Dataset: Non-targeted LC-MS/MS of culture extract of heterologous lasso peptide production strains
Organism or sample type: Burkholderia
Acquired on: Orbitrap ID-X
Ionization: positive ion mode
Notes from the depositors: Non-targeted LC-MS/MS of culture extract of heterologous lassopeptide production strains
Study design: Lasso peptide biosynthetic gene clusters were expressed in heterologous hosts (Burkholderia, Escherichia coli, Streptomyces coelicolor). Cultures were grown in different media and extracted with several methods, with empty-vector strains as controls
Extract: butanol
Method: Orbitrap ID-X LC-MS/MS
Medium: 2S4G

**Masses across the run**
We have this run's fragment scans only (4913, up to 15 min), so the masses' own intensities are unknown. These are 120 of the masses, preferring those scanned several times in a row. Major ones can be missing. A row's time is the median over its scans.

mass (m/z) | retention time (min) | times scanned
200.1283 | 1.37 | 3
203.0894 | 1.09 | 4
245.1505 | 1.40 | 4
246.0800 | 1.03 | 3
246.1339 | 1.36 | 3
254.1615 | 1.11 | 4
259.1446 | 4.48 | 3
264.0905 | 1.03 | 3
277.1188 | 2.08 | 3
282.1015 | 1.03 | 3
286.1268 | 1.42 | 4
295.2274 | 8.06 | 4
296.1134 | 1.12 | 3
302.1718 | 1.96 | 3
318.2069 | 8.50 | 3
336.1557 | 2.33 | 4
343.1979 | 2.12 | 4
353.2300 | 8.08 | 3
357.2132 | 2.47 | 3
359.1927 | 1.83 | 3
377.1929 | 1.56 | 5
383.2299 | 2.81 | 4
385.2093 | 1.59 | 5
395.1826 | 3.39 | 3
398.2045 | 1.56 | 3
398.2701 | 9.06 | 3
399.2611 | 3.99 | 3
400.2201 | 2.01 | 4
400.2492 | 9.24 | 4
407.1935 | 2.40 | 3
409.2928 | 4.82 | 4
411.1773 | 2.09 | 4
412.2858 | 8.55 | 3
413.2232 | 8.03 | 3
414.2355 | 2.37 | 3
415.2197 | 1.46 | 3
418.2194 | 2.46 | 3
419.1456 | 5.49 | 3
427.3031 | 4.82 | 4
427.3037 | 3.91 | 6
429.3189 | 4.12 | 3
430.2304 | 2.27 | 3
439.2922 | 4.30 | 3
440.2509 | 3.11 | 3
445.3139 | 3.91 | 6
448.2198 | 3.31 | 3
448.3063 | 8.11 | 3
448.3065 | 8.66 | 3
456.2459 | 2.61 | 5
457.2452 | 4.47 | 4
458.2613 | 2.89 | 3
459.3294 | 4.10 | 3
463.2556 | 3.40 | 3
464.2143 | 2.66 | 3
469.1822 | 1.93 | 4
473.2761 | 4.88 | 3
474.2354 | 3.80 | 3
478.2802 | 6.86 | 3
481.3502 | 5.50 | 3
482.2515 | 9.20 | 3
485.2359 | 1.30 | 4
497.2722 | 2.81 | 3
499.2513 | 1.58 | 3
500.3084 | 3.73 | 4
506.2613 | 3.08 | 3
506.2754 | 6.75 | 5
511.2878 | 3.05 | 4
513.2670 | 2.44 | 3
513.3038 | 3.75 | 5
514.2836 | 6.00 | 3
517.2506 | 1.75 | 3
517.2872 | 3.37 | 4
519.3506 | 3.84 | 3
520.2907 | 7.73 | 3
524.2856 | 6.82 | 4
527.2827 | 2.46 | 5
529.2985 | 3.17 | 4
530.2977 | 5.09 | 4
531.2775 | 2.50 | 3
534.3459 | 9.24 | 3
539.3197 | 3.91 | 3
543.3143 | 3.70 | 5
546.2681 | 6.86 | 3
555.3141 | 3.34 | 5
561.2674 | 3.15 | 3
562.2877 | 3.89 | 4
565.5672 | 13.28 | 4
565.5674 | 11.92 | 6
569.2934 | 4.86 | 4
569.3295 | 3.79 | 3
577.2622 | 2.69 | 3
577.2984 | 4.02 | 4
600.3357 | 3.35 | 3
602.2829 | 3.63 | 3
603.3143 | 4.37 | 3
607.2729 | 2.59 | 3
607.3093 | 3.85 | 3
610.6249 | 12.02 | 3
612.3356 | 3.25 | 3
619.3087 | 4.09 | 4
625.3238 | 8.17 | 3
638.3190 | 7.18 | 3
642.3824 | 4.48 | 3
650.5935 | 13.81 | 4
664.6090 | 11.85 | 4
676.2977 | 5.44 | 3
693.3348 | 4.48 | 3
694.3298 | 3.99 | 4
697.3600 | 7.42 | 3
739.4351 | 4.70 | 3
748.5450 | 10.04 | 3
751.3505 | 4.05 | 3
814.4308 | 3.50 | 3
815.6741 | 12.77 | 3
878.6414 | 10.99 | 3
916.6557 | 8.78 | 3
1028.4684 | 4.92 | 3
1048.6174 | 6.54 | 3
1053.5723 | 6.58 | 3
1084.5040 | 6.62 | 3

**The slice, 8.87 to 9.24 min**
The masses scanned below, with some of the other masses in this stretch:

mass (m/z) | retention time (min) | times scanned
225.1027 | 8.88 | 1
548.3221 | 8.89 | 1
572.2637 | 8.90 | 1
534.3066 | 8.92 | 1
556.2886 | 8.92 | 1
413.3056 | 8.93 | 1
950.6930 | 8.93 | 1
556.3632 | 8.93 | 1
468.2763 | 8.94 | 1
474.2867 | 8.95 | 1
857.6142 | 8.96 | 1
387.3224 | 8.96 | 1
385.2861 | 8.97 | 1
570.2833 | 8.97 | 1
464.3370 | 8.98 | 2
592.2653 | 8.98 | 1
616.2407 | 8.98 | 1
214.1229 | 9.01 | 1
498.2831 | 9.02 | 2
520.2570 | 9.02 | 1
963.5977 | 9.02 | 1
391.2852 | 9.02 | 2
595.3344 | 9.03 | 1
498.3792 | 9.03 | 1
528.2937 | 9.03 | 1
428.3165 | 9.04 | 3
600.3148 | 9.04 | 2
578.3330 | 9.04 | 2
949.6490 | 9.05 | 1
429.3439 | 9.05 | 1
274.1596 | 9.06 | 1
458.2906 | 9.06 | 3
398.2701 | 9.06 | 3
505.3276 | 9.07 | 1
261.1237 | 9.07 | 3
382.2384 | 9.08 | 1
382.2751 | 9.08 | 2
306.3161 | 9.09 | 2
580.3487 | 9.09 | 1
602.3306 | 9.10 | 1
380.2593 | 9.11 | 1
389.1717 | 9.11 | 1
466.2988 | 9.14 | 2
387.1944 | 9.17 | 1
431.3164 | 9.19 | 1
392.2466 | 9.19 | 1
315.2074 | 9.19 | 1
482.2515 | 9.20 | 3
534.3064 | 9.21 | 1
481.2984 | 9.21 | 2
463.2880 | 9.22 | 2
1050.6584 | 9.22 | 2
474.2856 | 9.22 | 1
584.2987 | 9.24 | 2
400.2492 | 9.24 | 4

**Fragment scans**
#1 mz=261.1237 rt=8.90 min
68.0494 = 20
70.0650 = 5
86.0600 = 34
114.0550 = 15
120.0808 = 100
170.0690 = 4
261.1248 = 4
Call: Ion C14H17N2O3+, likely [M+H]+ of C14H16N2O3; structure open. Likely class: Carboxylic acids and derivatives.
Peak formulas, by exact mass: 261.1248 C14H17N2O3+ (precursor); 120.0808 C8H10N+ (C6H7NO3 lost); 114.0550 C5H8NO2+ (C9H9NO lost); 86.0600 C4H8NO+ (C10H9NO2 lost); 70.0650 C4H8N+ (C10H9NO3 lost); 68.0494 C4H6N+ (C10H11NO3 lost)

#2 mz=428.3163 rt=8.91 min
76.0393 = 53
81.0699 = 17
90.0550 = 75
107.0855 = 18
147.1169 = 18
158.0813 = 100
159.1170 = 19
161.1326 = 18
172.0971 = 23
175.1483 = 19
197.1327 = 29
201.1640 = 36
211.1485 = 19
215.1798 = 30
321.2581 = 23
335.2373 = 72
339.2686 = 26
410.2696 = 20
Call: Ion formula C27H42NO3+; adduct and structure open. Likely class: Steroids and steroid derivatives.
Peak formulas, by exact mass: 339.2686 C24H35O+ (C3H7NO2 lost); 335.2373 C24H31O+; 321.2581 C24H33+ (C3H9NO3 lost); 215.1798 C16H23+; 211.1485 C16H19+; 201.1640 C15H21+; 197.1327 C15H17+; 175.1483 C13H19+; 172.0971 C8H14NO3+; 161.1326 C12H17+; 159.1170 C12H15+; 158.0813 C7H12NO3+; 147.1169 C11H15+; 107.0855 C8H11+; 90.0550 C3H8NO2+; 81.0699 C6H9+; 76.0393 C2H6NO2+

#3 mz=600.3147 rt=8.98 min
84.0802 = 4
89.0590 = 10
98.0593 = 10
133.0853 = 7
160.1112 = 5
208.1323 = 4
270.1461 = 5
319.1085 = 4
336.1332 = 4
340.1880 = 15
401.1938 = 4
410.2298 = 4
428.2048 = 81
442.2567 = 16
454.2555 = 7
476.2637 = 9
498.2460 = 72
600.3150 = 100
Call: Ion C31H47NNaO9+, likely [M+Na]+ of C31H47NO9; structure open.
Peak formulas, by exact mass: 600.3150 C31H47NNaO9+ (precursor); 498.2460 C26H37NNaO7+ (C5H10O2 lost); 454.2555 C25H37NNaO5+ (C6H10O4 lost); 442.2567 C24H37NNaO5+ (C7H10O4 lost); 428.2048 C22H31NNaO6+ (C9H16O3 lost); 410.2298 C23H33NNaO4+ (C8H14O5 lost); 401.1938 C21H30NaO6+ (C10H17NO3 lost); 340.1880 C19H27NNaO3+; 270.1461 C15H21NNaO2+; 208.1323 C12H18NO2+; 160.1112 C11H14N+; 98.0593 C5H8NO+; 84.0802 C5H10N+

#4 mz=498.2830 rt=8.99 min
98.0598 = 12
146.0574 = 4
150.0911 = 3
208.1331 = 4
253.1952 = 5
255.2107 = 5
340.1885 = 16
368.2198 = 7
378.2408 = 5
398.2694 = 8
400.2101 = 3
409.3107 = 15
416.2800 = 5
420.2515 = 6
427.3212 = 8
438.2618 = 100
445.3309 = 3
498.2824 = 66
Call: Ion C27H41NNaO6+, likely [M+Na]+ of C27H41NO6; structure open.
Peak formulas, by exact mass: 498.2824 C27H41NNaO6+ (precursor); 438.2618 C25H37NNaO4+ (C2H4O2 lost); 420.2515 C25H35NNaO3+ (C2H6O3 lost); 416.2800 C25H38NO4+ (C2H3NaO2 lost); 398.2694 C25H36NO3+ (C2H5NaO3 lost); 378.2408 C23H33NNaO2+ (C4H8O4 lost); 368.2198 C21H31NNaO3+ (C6H10O3 lost); 340.1885 C19H27NNaO3+ (C8H14O3 lost); 255.2107 C19H27+; 253.1952 C19H25+; 98.0598 C5H8NO+
Possible structures for C27H41NO6 [M+Na]+ (probability): CC(=O)OC(C)C=CC(=O)NC1CC(C)C(CC=C(C)C=CC2CC3(CCO2)OC3C)OC1C: 0.04; CC(=O)CC1CC2(CO2)CC(C=CC(C)=CCC2OC(C)C(NC(=O)C=CC(C)O)CC2C)O1: 0.04; CC(=O)OC(C)C=CC(=O)NC1CCC(CC=C(C)C=CC2OC(C)(C)CC3(CO3)C2O)CC1: 0.04; none of these: 0.88

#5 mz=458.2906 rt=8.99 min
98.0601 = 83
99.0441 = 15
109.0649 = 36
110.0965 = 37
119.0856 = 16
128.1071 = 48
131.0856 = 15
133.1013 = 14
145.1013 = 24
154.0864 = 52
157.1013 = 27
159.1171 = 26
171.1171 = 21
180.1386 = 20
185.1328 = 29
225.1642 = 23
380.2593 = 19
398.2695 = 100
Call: Ion formula C27H40NO5+; adduct and structure open.
Peak formulas, by exact mass: 398.2695 C25H36NO3+ (C2H4O2 lost); 380.2593 C25H34NO2+ (C2H6O3 lost); 225.1642 C17H21+; 185.1328 C14H17+; 180.1386 C11H18NO+; 171.1171 C13H15+; 159.1171 C12H15+; 157.1013 C12H13+; 154.0864 C8H12NO2+; 145.1013 C11H13+; 133.1013 C10H13+; 131.0856 C10H11+; 128.1071 C7H14NO+; 119.0856 C9H11+; 110.0965 C7H12N+; 109.0649 C7H9O+; 99.0441 C5H7O2+; 98.0601 C5H8NO+

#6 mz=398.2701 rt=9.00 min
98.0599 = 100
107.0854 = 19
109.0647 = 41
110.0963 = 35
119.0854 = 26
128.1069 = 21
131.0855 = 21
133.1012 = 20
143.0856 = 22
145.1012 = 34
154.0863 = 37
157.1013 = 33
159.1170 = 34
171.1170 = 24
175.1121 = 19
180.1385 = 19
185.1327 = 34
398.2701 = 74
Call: Best ion formula, uncertain: C25H36NO3+.
Peak formulas, by exact mass: 398.2701 C25H36NO3+ (precursor); 185.1327 C14H17+; 180.1385 C11H18NO+; 175.1121 C12H15O+; 171.1170 C13H15+; 159.1170 C12H15+; 157.1013 C12H13+; 154.0863 C8H12NO2+; 145.1012 C11H13+; 143.0856 C11H11+; 133.1012 C10H13+; 131.0855 C10H11+; 128.1069 C7H14NO+; 119.0854 C9H11+; 110.0963 C7H12N+; 109.0647 C7H9O+; 107.0854 C8H11+; 98.0599 C5H8NO+

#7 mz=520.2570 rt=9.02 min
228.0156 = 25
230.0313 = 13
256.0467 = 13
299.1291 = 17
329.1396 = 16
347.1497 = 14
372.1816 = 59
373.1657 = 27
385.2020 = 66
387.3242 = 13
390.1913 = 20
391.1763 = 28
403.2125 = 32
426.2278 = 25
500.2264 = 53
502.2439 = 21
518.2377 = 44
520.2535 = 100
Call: No confident formula. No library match.

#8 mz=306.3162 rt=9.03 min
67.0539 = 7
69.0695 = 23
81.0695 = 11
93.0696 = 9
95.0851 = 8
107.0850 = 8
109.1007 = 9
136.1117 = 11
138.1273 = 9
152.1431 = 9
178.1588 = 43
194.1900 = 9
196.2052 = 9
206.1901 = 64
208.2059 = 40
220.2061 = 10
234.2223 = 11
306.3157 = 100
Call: Ion formula C21H40N+; adduct and structure open.
Peak formulas, by exact mass: 306.3157 C21H40N+ (precursor); 234.2223 C16H28N+ (C5H12 lost); 220.2061 C15H26N+ (C6H14 lost); 208.2059 C14H26N+ (C7H14 lost); 206.1901 C14H24N+ (C7H16 lost); 196.2052 C13H26N+ (C8H14 lost); 194.1900 C13H24N+ (C8H16 lost); 178.1588 C12H20N+ (C9H20 lost); 152.1431 C10H18N+ (C11H22 lost); 138.1273 C9H16N+ (C12H24 lost); 136.1117 C9H14N+ (C12H26 lost); 109.1007 C8H13+ (C13H27N lost); 107.0850 C8H11+ (C13H29N lost); 95.0851 C7H11+; 93.0696 C7H9+; 81.0695 C6H9+; 69.0695 C5H9+; 67.0539 C5H7+

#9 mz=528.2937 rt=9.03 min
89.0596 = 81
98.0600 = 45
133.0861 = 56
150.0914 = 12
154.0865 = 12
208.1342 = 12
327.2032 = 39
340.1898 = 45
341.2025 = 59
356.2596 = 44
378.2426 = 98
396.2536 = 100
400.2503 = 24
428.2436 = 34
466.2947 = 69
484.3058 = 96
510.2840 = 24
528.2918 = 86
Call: Losses from the precursor: H2O to 510.2840. By mass alone: 154.0865 C8H12NO2+, 150.0914 C9H12NO+, 133.0861 C6H13O3+, 98.0600 C5H8NO+, 89.0596 C4H9O2+. No confident formula. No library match.

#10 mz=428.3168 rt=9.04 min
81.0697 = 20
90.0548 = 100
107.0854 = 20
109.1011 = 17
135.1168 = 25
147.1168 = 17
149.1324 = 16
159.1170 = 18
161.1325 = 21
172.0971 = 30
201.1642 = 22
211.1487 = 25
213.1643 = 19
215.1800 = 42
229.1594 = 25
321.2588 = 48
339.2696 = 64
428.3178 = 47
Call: Ion formula C27H42NO3+; adduct and structure open. Likely class: Steroids and steroid derivatives.
Peak formulas, by exact mass: 428.3178 C27H42NO3+ (precursor); 339.2696 C24H35O+ (C3H7NO2 lost); 321.2588 C24H33+ (C3H9NO3 lost); 229.1594 C16H21O+ (C11H21NO2 lost); 215.1800 C16H23+; 213.1643 C16H21+; 211.1487 C16H19+; 201.1642 C15H21+; 172.0971 C8H14NO3+; 161.1325 C12H17+; 159.1170 C12H15+; 149.1324 C11H17+; 147.1168 C11H15+; 135.1168 C10H15+; 109.1011 C8H13+; 107.0854 C8H11+; 90.0548 C3H8NO2+; 81.0697 C6H9+

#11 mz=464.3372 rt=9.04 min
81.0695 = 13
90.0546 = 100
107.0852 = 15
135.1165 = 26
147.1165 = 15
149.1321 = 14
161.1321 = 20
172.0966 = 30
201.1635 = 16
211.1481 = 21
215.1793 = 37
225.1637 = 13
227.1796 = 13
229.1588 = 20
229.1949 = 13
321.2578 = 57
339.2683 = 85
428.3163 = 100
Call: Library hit: Ala-DCA; C27H45NO5; [M+H]+; CC(NC(=O)CCC(C)C1CCC2C3CCC4CC(O)CCC4(C)C3CC(O)C12C)C(=O)O. Ambiguous: Alanine conjugated chenodeoxycholic acid (CC(NC(=O)CCC(C)C1CCC2C3C(O)CC4CC(O)CCC4(C)C3CCC12C)C(=O)O) fits too.
Peak formulas, by exact mass: 428.3163 C27H42NO3+ (2 H2O lost); 339.2683 C24H35O+; 321.2578 C24H33+; 229.1949 C17H25+; 229.1588 C16H21O+; 227.1796 C17H23+; 225.1637 C17H21+; 215.1793 C16H23+; 211.1481 C16H19+; 201.1635 C15H21+; 172.0966 C8H14NO3+; 161.1321 C12H17+; 149.1321 C11H17+; 147.1165 C11H15+; 135.1165 C10H15+; 107.0852 C8H11+; 90.0546 C3H8NO2+; 81.0695 C6H9+

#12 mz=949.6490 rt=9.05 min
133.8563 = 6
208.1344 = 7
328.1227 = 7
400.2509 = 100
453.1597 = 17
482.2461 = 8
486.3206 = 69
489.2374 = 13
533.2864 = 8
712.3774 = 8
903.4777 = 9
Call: Comes out with scan 11, and the two masses fit one molecule, C27H45NO5, as [M+H]+ there and [2M+Na]+ here. The ion is then C54H90N2NaO10+.
Peak formulas, by exact mass: 400.2509 C27H32N2O+•

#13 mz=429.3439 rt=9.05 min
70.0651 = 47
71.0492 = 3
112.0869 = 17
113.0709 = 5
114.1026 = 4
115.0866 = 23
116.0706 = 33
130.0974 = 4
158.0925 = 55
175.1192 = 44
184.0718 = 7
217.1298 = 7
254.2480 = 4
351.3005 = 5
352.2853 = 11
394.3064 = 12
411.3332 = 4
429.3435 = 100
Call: Ion formula C22H45N4O4+; adduct and structure open. Likely class: Carboxylic acids and derivatives.
Peak formulas, by exact mass: 429.3435 C22H45N4O4+ (precursor); 411.3332 C22H43N4O3+ (H2O lost); 394.3064 C22H40N3O3+ (H2O + NH3 lost); 352.2853 C21H38NO3+ (CH7N3O lost); 351.3005 C21H39N2O2+ (CH6N2O2 lost); 254.2480 C16H32NO+ (C6H13N3O3 lost); 217.1298 C8H17N4O3+; 184.0718 C7H10N3O3+; 175.1192 C6H15N4O2+; 158.0925 C6H12N3O2+; 130.0974 C5H12N3O+; 116.0706 C5H10NO2+; 115.0866 C5H11N2O+; 114.1026 C5H12N3+; 113.0709 C5H9N2O+; 112.0869 C5H10N3+; 71.0492 C4H7O+; 70.0651 C4H8N+

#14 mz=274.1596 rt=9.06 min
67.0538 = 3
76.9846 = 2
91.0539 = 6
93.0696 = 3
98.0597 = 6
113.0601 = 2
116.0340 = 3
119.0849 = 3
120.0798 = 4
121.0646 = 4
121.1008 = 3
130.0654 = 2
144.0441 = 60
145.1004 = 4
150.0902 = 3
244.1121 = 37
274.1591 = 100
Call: By mass alone: 93.0696 C7H9+, 91.0539 C7H7+. No confident formula. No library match.

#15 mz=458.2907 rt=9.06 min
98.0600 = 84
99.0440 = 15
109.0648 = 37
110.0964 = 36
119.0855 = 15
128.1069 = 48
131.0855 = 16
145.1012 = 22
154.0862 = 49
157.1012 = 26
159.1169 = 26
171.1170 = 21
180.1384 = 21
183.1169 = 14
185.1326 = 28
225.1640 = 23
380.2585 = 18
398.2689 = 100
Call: Ion formula C27H40NO5+; adduct and structure open.
Peak formulas, by exact mass: 398.2689 C25H36NO3+ (C2H4O2 lost); 380.2585 C25H34NO2+ (C2H6O3 lost); 225.1640 C17H21+; 185.1326 C14H17+; 183.1169 C14H15+; 180.1384 C11H18NO+; 171.1170 C13H15+; 159.1169 C12H15+; 157.1012 C12H13+; 154.0862 C8H12NO2+; 145.1012 C11H13+; 131.0855 C10H11+; 128.1069 C7H14NO+; 119.0855 C9H11+; 110.0964 C7H12N+; 109.0648 C7H9O+; 99.0440 C5H7O2+; 98.0600 C5H8NO+

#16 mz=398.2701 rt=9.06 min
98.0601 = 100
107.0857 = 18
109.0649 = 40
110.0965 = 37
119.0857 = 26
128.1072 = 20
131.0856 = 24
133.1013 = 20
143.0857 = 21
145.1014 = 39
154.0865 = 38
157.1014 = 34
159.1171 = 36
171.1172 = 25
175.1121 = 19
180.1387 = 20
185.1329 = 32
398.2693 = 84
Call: Best ion formula, uncertain: C25H36NO3+.
Peak formulas, by exact mass: 398.2693 C25H36NO3+ (precursor); 185.1329 C14H17+; 180.1387 C11H18NO+; 175.1121 C12H15O+; 171.1172 C13H15+; 159.1171 C12H15+; 157.1014 C12H13+; 154.0865 C8H12NO2+; 145.1014 C11H13+; 143.0857 C11H11+; 133.1013 C10H13+; 131.0856 C10H11+; 128.1072 C7H14NO+; 119.0857 C9H11+; 110.0965 C7H12N+; 109.0649 C7H9O+; 107.0857 C8H11+; 98.0601 C5H8NO+

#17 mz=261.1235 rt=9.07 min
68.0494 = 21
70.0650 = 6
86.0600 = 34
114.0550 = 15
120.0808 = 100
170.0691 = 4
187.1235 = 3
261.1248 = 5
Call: Ion C14H17N2O3+, likely [M+H]+ of C14H16N2O3; structure open. Likely class: Carboxylic acids and derivatives.
Peak formulas, by exact mass: 261.1248 C14H17N2O3+ (precursor); 120.0808 C8H10N+ (C6H7NO3 lost); 114.0550 C5H8NO2+ (C9H9NO lost); 86.0600 C4H8NO+ (C10H9NO2 lost); 70.0650 C4H8N+ (C10H9NO3 lost); 68.0494 C4H6N+ (C10H11NO3 lost)

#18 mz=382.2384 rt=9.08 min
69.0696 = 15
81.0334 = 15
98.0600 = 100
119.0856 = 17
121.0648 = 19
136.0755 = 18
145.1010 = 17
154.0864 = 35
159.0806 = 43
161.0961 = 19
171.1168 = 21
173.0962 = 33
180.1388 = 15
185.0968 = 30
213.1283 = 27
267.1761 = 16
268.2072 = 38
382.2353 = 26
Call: Level 4: C24H32NO3+.
Peak formulas, by exact mass: 382.2353 C24H32NO3+ (precursor); 268.2072 C19H26N+ (C5H6O3 lost); 213.1283 C15H17O+ (C9H15NO2 lost); 185.0968 C13H13O+ (C11H19NO2 lost); 180.1388 C11H18NO+; 173.0962 C12H13O+; 171.1168 C13H15+; 161.0961 C11H13O+; 159.0806 C11H11O+; 154.0864 C8H12NO2+; 145.1010 C11H13+; 136.0755 C8H10NO+; 121.0648 C8H9O+; 119.0856 C9H11+; 98.0600 C5H8NO+; 81.0334 C5H5O+; 69.0696 C5H9+

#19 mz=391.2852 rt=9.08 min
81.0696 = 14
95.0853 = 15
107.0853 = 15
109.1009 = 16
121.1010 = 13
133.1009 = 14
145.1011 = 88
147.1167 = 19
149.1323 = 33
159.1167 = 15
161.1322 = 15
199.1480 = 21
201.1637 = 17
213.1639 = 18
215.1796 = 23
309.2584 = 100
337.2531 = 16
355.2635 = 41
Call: Putatively 12-Ketolithocholic acid (C24H38O4, [M+H]+): OC(=O)CCC(C)C1CCC2C3CCC4CC(O)CCC4(C)C3CC(=O)C12C. Compound class: Lipids and lipid-like molecules > Steroids and steroid derivatives.
Peak formulas, by exact mass: 355.2635 C24H35O2+ (2 H2O lost); 337.2531 C24H33O+ (3 H2O lost); 309.2584 C23H33+; 215.1796 C16H23+ (C8H16O4 lost); 213.1639 C16H21+ (C8H18O4 lost); 201.1637 C15H21+ (C9H18O4 lost); 199.1480 C15H19+ (C9H20O4 lost); 161.1322 C12H17+; 159.1167 C12H15+; 149.1323 C11H17+; 147.1167 C11H15+; 145.1011 C11H13+; 133.1009 C10H13+; 121.1010 C9H13+; 109.1009 C8H13+; 107.0853 C8H11+; 95.0853 C7H11+; 81.0696 C6H9+

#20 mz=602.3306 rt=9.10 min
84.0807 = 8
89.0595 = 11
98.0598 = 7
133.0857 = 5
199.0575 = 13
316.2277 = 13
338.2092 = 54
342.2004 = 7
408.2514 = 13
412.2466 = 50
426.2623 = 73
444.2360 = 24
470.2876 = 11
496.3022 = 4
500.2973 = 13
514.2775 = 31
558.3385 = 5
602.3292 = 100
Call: Best ion formula, uncertain: C31H49NNaO9+.
Peak formulas, by exact mass: 602.3292 C31H49NNaO9+ (precursor); 558.3385 C30H49NNaO7+ (CO2 lost); 514.2775 C27H41NNaO7+ (C4H8O2 lost); 500.2973 C27H43NNaO6+ (C4H6O3 lost); 496.3022 C28H43NNaO5+ (C3H6O4 lost); 470.2876 C26H41NNaO5+ (C5H8O4 lost); 444.2360 C23H35NNaO6+ (C8H14O3 lost); 426.2623 C24H37NNaO4+ (C7H12O5 lost); 412.2466 C23H35NNaO4+ (C8H14O5 lost); 408.2514 C24H35NNaO3+ (C7H14O6 lost); 338.2092 C20H29NNaO2+; 316.2277 C20H30NO2+; 199.0575 C7H12NaO5+; 98.0598 C5H8NO+; 84.0807 C5H10N+

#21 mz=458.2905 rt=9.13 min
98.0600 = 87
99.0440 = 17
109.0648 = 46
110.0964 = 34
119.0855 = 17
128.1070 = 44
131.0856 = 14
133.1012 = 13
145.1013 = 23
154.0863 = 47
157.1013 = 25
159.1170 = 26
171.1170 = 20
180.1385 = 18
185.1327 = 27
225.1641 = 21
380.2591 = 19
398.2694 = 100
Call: Ion formula C27H40NO5+; adduct and structure open.
Peak formulas, by exact mass: 398.2694 C25H36NO3+ (C2H4O2 lost); 380.2591 C25H34NO2+ (C2H6O3 lost); 225.1641 C17H21+; 185.1327 C14H17+; 180.1385 C11H18NO+; 171.1170 C13H15+; 159.1170 C12H15+; 157.1013 C12H13+; 154.0863 C8H12NO2+; 145.1013 C11H13+; 133.1012 C10H13+; 131.0856 C10H11+; 128.1070 C7H14NO+; 119.0855 C9H11+; 110.0964 C7H12N+; 109.0648 C7H9O+; 99.0440 C5H7O2+; 98.0600 C5H8NO+

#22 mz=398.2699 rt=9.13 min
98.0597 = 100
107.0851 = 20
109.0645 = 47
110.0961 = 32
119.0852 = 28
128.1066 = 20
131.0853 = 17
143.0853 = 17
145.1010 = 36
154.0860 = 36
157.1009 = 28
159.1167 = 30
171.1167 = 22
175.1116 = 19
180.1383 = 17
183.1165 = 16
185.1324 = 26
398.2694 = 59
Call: Best ion formula, uncertain: C25H36NO3+.
Peak formulas, by exact mass: 398.2694 C25H36NO3+ (precursor); 185.1324 C14H17+; 183.1165 C14H15+; 180.1383 C11H18NO+; 175.1116 C12H15O+; 171.1167 C13H15+; 159.1167 C12H15+; 157.1009 C12H13+; 154.0860 C8H12NO2+; 145.1010 C11H13+; 143.0853 C11H11+; 131.0853 C10H11+; 128.1066 C7H14NO+; 119.0852 C9H11+; 110.0961 C7H12N+; 109.0645 C7H9O+; 107.0851 C8H11+; 98.0597 C5H8NO+

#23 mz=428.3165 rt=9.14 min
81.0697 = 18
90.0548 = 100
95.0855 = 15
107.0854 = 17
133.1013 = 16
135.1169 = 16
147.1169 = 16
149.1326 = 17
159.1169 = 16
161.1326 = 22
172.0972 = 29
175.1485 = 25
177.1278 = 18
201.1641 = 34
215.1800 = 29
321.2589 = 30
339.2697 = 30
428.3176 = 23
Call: Appears at about the same time as scan 11, and together they fit one molecule, C27H45NO5, as [M+H]+ there and [M+H-2H2O]+ here. That would make the ion C27H42NO3+.
Peak formulas, by exact mass: 428.3176 C27H42NO3+ (precursor); 339.2697 C24H35O+ (C3H7NO2 lost); 321.2589 C24H33+ (C3H9NO3 lost); 215.1800 C16H23+; 201.1641 C15H21+; 177.1278 C12H17O+; 175.1485 C13H19+; 172.0972 C8H14NO3+; 161.1326 C12H17+; 159.1169 C12H15+; 149.1326 C11H17+; 147.1169 C11H15+; 135.1169 C10H15+; 133.1013 C10H13+; 107.0854 C8H11+; 95.0855 C7H11+; 90.0548 C3H8NO2+; 81.0697 C6H9+

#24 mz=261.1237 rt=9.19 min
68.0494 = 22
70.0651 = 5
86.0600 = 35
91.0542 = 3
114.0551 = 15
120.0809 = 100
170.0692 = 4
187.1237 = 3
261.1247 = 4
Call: Ion C14H17N2O3+, likely [M+H]+ of C14H16N2O3; structure open. Likely class: Carboxylic acids and derivatives.
Peak formulas, by exact mass: 261.1247 C14H17N2O3+ (precursor); 120.0809 C8H10N+ (C6H7NO3 lost); 114.0551 C5H8NO2+ (C9H9NO lost); 86.0600 C4H8NO+ (C10H9NO2 lost); 70.0651 C4H8N+ (C10H9NO3 lost); 68.0494 C4H6N+ (C10H11NO3 lost)

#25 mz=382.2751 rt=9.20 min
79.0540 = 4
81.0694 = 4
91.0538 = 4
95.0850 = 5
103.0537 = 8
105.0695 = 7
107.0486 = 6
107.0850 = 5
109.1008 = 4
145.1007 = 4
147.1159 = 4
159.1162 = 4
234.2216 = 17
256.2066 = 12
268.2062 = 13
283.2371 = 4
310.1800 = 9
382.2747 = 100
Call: Ion formula C25H36NO2+; adduct and structure open. This scan alone may not settle the call.
Peak formulas, by exact mass: 382.2747 C25H36NO2+ (precursor); 310.1800 C20H24NO2+ (C5H12 lost); 268.2062 C19H26N+ (C6H10O2 lost); 256.2066 C18H26N+ (C7H10O2 lost); 234.2216 C16H28N+ (C9H8O2 lost); 159.1162 C12H15+; 147.1159 C11H15+; 145.1007 C11H13+; 109.1008 C8H13+; 107.0850 C8H11+; 107.0486 C7H7O+; 105.0695 C8H9+; 103.0537 C8H7+; 95.0850 C7H11+; 91.0538 C7H7+; 81.0694 C6H9+; 79.0540 C6H7+

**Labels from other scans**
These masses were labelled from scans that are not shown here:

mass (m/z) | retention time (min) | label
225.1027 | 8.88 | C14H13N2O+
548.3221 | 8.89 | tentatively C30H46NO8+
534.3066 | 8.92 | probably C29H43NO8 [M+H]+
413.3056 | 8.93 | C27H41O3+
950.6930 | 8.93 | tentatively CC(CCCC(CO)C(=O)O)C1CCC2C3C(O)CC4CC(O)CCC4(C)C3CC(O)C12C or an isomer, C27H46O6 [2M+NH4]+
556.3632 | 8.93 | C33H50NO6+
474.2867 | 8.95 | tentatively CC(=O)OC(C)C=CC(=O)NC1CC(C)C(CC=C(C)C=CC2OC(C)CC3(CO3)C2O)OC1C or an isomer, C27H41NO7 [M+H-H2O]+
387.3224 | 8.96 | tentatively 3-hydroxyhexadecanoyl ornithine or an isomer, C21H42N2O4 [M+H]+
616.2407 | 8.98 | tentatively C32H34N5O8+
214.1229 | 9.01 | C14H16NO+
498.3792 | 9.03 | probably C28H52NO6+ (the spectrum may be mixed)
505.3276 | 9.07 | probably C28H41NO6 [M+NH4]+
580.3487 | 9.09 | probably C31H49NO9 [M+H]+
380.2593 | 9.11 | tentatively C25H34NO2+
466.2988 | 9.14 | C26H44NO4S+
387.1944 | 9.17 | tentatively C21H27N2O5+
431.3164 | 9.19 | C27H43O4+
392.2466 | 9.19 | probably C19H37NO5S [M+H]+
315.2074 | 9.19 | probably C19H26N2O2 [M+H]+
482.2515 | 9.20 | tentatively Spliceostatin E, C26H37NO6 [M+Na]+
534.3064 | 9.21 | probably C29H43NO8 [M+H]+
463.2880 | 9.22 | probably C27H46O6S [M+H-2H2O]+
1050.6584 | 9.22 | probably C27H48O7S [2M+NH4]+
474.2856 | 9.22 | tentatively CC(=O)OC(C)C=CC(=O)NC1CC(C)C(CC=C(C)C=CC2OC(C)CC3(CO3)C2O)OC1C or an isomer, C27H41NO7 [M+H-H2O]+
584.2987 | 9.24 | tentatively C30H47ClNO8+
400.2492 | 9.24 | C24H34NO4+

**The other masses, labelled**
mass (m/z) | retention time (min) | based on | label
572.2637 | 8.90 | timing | probably [M+K]+ of the molecule that gives 534.3066 (C29H43NO8)
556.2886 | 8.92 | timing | probably [M+Na]+ of the molecule that gives 534.3066 (C29H43NO8)
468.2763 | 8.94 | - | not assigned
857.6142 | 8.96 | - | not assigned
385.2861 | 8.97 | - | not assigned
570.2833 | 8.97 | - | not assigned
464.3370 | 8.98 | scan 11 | putatively Ala-DCA or an isomer, C27H45NO5 [M+H]+
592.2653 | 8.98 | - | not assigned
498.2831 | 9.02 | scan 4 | probably C27H41NO6 [M+Na]+
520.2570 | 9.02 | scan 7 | not assigned
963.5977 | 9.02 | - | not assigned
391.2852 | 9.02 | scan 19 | putatively 12-Ketolithocholic acid, C24H38O4 [M+H]+
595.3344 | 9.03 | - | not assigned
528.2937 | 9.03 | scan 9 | not assigned
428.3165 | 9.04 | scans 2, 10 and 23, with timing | probably [M+H-2H2O]+ of the molecule that gives 464.3370 (putatively Ala-DCA or an isomer)
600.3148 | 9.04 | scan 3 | probably C31H47NO9 [M+Na]+
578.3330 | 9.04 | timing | probably [M+H]+ of the molecule that gives 600.3148 (C31H47NO9)
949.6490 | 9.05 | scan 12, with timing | probably [2M+Na]+ of the molecule that gives 464.3370 (putatively Ala-DCA or an isomer)
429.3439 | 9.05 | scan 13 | C22H45N4O4+
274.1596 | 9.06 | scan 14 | not assigned
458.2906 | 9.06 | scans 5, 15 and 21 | C27H40NO5+
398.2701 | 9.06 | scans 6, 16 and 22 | tentatively C25H36NO3+
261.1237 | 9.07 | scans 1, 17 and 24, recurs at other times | probably C14H16N2O3 [M+H]+ (perhaps background, or a peak's tail)
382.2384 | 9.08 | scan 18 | C24H32NO3+
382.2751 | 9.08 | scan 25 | probably C25H36NO2+
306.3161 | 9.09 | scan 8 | C21H40N+
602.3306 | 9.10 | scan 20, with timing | probably [M+Na]+ of the molecule that gives 580.3487 (C31H49NO9)
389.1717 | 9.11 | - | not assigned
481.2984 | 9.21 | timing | probably [M+H-2H2O]+ of the molecule that gives 1050.6584 (C27H48O7S)

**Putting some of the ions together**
- At 8.92 min, 3 masses probably come from one molecule, C29H43NO8: 534.3066 [M+H]+, 556.2886 [M+Na]+ and 572.2637 [M+K]+.
- At 8.98 min, 3 masses probably come from one molecule, putatively Ala-DCA or an isomer (C27H45NO5): 464.3370 [M+H]+, 428.3165 [M+H-2H2O]+ and 949.6490 [2M+Na]+.
- At 9.04 min, 2 masses probably come from one molecule, C31H47NO9: 600.3148 [M+Na]+ and 578.3330 [M+H]+.
- At 9.09 min, 2 masses probably come from one molecule, C31H49NO9: 580.3487 [M+H]+ and 602.3306 [M+Na]+.
- At 9.22 min, 2 masses probably come from one molecule, C27H48O7S: 1050.6584 [2M+NH4]+ and 481.2984 [M+H-2H2O]+.